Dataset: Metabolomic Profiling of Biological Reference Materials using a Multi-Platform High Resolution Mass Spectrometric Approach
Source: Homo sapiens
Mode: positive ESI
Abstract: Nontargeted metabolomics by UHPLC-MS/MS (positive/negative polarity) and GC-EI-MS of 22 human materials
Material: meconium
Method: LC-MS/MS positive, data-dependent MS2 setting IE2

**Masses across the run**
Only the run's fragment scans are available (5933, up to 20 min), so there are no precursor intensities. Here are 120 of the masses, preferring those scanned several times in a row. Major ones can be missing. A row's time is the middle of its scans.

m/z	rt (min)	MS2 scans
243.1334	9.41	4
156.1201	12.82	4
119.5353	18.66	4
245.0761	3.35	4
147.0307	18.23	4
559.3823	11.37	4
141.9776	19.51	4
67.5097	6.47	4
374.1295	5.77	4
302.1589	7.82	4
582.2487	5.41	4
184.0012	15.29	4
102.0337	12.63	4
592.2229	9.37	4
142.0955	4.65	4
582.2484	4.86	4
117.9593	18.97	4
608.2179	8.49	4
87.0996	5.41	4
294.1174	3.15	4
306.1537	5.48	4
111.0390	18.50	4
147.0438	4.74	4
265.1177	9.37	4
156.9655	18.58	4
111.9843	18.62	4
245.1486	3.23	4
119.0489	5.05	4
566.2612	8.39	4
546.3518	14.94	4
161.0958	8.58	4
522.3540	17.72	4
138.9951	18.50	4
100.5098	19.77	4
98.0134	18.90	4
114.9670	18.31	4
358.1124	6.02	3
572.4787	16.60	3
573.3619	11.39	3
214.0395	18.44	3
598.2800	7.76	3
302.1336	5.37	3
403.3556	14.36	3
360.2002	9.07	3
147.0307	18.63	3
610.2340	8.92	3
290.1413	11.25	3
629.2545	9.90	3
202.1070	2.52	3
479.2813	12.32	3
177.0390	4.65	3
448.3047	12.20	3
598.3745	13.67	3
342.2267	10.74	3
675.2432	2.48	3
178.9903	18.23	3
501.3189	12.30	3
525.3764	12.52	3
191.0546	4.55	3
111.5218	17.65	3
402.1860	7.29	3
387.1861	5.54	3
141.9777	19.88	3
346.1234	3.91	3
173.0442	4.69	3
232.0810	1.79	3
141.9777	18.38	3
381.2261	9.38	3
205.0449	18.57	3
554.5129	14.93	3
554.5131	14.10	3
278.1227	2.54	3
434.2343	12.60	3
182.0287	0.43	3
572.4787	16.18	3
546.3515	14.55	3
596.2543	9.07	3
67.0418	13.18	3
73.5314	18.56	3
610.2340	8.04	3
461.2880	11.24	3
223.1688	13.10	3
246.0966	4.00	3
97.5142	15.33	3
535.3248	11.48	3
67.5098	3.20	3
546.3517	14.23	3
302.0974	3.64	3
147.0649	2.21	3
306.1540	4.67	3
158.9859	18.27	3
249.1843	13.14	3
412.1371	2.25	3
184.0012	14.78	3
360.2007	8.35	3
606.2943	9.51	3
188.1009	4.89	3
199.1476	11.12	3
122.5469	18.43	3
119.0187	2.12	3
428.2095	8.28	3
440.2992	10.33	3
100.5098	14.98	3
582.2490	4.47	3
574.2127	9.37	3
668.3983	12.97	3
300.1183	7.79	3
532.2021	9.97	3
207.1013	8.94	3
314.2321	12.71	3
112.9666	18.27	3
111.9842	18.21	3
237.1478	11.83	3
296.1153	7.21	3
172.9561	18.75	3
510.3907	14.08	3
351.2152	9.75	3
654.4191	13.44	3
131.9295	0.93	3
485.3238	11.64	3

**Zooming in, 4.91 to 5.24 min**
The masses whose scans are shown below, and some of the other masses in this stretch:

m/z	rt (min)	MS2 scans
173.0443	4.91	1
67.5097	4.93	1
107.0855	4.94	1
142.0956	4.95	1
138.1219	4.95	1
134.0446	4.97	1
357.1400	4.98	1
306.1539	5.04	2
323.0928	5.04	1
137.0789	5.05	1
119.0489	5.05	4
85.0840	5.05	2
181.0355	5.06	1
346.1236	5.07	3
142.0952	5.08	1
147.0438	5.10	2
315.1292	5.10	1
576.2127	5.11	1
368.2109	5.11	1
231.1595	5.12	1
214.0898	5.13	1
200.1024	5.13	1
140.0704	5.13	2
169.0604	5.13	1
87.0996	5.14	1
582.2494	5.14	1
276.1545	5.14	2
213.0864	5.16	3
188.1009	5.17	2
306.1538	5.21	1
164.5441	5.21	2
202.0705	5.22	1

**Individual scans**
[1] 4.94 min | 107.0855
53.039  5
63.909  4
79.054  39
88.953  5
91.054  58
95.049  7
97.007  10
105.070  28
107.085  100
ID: The ion is C8H11+. Confidence 1.00.
Structure candidates for C8H12O [M+H-H2O]+, most likely first:
- 2,5-dimethylcyclohexa-2,4-dien-1-ol, CC1=CC=C(C)C(O)C1, p=0.07
- 1,5-dimethylcyclohexa-2,4-dien-1-ol, CC1=CC=CC(C)(O)C1, p=0.06
- 1,4-dimethylcyclohexa-2,4-dien-1-ol, CC1=CCC(C)(O)C=C1, p=0.05
- something else, p=0.82
Fragment ions:
- m/z 53.039 C4H5+
- m/z 79.054 C6H7+
- m/z 91.054 C7H7+
- m/z 107.085 C8H11+ precursor

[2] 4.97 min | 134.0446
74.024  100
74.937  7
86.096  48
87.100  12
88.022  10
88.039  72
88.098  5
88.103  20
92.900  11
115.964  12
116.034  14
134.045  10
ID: Aspartic acid, NC(CC(=O)O)C(=O)O; C4H7NO4, [M+H]+. No standard was run. Confidence 0.92. Likely class: Carboxylic acids and derivatives.
Structure candidates for C4H7NO4 [M+H]+, most likely first:
- Aspartic acid, NC(CC(=O)O)C(=O)O, p=0.92
- something else, p=0.08
Fragment ions:
- m/z 74.024 C2H4NO2+
- m/z 88.039 C3H6NO2+
- m/z 116.034 C4H6NO3+
- m/z 134.045 C4H8NO4+ precursor

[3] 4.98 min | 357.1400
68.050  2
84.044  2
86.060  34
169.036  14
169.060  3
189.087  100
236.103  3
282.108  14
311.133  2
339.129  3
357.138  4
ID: Best ion formula, uncertain: C14H21N4O7+. Confidence 0.70.
Fragment ions:
- m/z 86.060 C4H8NO+
- m/z 169.036 C5H5N4O3+
- m/z 189.087 C7H13N2O4+
- m/z 282.108 C12H16N3O5+
- m/z 357.138 C14H21N4O7+ precursor

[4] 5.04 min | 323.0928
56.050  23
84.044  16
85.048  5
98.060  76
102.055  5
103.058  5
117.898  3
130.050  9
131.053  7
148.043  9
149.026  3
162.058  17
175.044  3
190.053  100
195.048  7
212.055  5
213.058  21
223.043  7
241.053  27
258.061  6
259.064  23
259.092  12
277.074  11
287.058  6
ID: By mass alone: 102.055 C4H8NO2+, 98.060 C5H8NO+, 84.044 C4H6NO+, 56.050 C3H6N+. No confident formula. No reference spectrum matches.

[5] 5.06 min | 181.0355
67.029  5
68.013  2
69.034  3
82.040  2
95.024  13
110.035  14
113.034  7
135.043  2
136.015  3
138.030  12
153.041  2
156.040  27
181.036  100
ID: Best ion formula, uncertain: C6H5N4O3+. This spectrum alone may not be enough to confirm it. Confidence 0.82.
Structure candidates for C6H4N4O3 [M+H]+, most likely first:
- Violapterin, Oc1cnc2c(O)nc(O)nc2n1, p=0.17
- O=c1cnc2[nH]c(=O)[nH]c(=O)c2[nH]1, p=0.04
- something else, p=0.79
Fragment ions:
- m/z 67.029 C3H3N2+
- m/z 68.013 C3H2NO+
- m/z 69.034 C4H5O+
- m/z 82.040 C3H4N3+
- m/z 95.024 C4H3N2O+
- m/z 110.035 C4H4N3O+
- m/z 113.034 C4H5N2O2+
- m/z 138.030 C5H4N3O2+
- m/z 153.041 C5H5N4O2+
- m/z 181.036 C6H5N4O3+ precursor

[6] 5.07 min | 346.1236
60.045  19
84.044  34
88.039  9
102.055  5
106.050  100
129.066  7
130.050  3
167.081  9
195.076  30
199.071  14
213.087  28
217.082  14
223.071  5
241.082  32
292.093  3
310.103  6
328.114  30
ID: The ion is C13H20N3O8+. Confidence 1.00.
Fragment ions:
- m/z 60.045 C2H6NO+
- m/z 84.044 C4H6NO+
- m/z 88.039 C3H6NO2+
- m/z 102.055 C4H8NO2+
- m/z 106.050 C3H8NO3+
- m/z 129.066 C5H9N2O2+
- m/z 167.081 C8H11N2O2+
- m/z 195.076 C9H11N2O3+
- m/z 199.071 C8H11N2O4+
- m/z 213.087 C9H13N2O4+
- m/z 217.082 C8H13N2O5+
- m/z 223.071 C10H11N2O4+
- m/z 241.082 C10H13N2O5+
- m/z 310.103 C13H16N3O6+
- m/z 328.114 C13H18N3O7+

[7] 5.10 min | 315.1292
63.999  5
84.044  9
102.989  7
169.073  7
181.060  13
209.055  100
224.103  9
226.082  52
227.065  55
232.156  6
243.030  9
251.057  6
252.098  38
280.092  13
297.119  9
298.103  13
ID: The ion is C12H19N4O6+. Confidence 0.96.
Structure candidates for C12H20N4O7 [M+H-H2O]+, most likely first:
- Asp-Gln-Ala, CC(NC(=O)C(CCC(N)=O)NC(=O)C(N)CC(=O)O)C(=O)O, p=0.07
- Glu-Asn-Ala, CC(NC(=O)C(CC(N)=O)NC(=O)C(N)CCC(=O)O)C(=O)O, p=0.05
- Gln-Asp-Ala, CC(NC(=O)C(CC(=O)O)NC(=O)C(N)CCC(N)=O)C(=O)O, p=0.04
- something else, p=0.84
Fragment ions:
- m/z 84.044 C4H6NO+
- m/z 169.073 C6H9N4O2+
- m/z 181.060 C8H9N2O3+
- m/z 209.055 C9H9N2O4+
- m/z 224.103 C10H14N3O3+
- m/z 226.082 C9H12N3O4+
- m/z 227.065 C9H11N2O5+
- m/z 252.098 C11H14N3O4+
- m/z 280.092 C12H14N3O5+
- m/z 297.119 C12H17N4O5+
- m/z 298.103 C12H16N3O6+

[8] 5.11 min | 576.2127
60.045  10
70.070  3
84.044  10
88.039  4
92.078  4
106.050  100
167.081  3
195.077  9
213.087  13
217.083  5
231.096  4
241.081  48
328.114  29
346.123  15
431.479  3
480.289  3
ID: By mass alone: 106.050 C3H8NO3+, 84.044 C4H6NO+, 60.045 C2H6NO+. Candidate ion formulas, none certain: C29H35N3NaO6S+ 0.12. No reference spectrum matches.

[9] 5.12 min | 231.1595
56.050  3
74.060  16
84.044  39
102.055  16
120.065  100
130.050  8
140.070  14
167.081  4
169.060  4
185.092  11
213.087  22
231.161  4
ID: No confident formula. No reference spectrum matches.

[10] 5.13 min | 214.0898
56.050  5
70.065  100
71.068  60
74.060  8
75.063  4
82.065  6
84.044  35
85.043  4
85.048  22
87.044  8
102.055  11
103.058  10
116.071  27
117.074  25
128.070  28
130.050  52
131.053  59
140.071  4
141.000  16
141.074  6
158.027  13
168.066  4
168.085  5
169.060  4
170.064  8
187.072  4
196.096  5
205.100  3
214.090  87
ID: The ion is C9H13N2O4+. What was isolated is the M+1 isotope of that ion. Confidence 0.97.

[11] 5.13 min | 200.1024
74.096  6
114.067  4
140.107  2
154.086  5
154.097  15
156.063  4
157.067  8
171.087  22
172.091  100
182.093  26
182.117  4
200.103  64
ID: Likely formula C8H13N3O3 ([M+H]+, ion C8H14N3O3+).

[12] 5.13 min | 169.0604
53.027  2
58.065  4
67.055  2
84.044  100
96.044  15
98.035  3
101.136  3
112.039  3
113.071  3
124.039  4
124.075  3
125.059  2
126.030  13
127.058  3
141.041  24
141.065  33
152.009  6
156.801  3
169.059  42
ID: The ion is C7H9N2O3+. Confidence 1.00.
Structure candidates for C7H8N2O3 [M+H]+, most likely first:
- 3,7,8,8a-tetrahydro-2H-pyrrolo[1,2-a]pyrazine-1,4,6-trione, O=C1NCC(=O)N2C(=O)CCC12, p=0.13
- 4,7,8,8a-tetrahydropyrrolo[1,2-a]pyrazine-1,3,6-trione, O=C1CN2C(=O)CCC2C(=O)N1, p=0.08
- something else, p=0.79
Fragment ions:
- m/z 84.044 C4H6NO+
- m/z 96.044 C5H6NO+
- m/z 124.039 C6H6NO2+
- m/z 141.065 C6H9N2O2+
- m/z 169.059 C7H9N2O3+ precursor

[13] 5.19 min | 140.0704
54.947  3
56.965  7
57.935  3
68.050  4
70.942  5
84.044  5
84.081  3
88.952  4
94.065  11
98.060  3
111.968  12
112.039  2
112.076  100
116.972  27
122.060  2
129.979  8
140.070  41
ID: The ion is C7H10NO2+. Possibly formed in the source. Confidence 1.00.
Fragment ions:
- m/z 68.050 C4H6N+
- m/z 84.044 C4H6NO+
- m/z 94.065 C6H8N+
- m/z 112.076 C6H10NO+
- m/z 140.070 C7H10NO2+ precursor

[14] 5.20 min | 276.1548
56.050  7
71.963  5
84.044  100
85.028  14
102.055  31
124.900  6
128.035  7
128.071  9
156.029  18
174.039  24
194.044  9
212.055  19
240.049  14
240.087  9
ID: Likely formula C11H21N3O5 ([M+H]+, ion C11H22N3O5+). This scan alone may not settle the call. Confidence 0.91.
Fragment ions:
- m/z 56.050 C3H6N+
- m/z 84.044 C4H6NO+
- m/z 85.028 C4H5O2+
- m/z 102.055 C4H8NO2+
- m/z 128.035 C5H6NO3+
- m/z 128.071 C6H10NO2+
- m/z 174.039 C6H8NO5+

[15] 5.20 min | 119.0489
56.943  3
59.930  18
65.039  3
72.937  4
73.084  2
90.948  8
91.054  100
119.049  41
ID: The ion is C8H7O+. Possibly formed in the source. Confidence 1.00.
Fragment ions:
- m/z 91.054 C7H7+
- m/z 119.049 C8H7O+ precursor

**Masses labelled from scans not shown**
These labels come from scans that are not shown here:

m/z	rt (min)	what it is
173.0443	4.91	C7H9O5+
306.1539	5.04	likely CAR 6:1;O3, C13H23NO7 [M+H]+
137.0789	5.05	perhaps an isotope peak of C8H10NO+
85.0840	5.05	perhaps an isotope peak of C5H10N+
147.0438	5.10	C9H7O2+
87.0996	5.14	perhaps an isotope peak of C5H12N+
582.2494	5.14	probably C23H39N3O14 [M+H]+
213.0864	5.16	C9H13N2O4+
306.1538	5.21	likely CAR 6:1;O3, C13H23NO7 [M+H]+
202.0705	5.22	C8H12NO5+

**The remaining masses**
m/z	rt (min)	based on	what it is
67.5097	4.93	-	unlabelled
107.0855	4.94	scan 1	C8H11+
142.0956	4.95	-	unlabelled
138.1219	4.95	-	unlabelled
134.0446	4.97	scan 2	Aspartic acid, C4H7NO4 [M+H]+
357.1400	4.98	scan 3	tentatively C14H21N4O7+
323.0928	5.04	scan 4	unlabelled
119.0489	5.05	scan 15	C8H7O+
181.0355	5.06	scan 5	tentatively C6H5N4O3+
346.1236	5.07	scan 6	C13H20N3O8+
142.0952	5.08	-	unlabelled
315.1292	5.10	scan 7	C12H19N4O6+
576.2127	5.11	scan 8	unlabelled
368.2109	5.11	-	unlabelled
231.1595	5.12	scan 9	unlabelled
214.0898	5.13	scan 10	perhaps an isotope peak of C9H13N2O4+
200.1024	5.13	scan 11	probably C8H13N3O3 [M+H]+
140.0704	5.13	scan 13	C7H10NO2+
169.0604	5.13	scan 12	C7H9N2O3+
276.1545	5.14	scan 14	probably C11H21N3O5 [M+H]+
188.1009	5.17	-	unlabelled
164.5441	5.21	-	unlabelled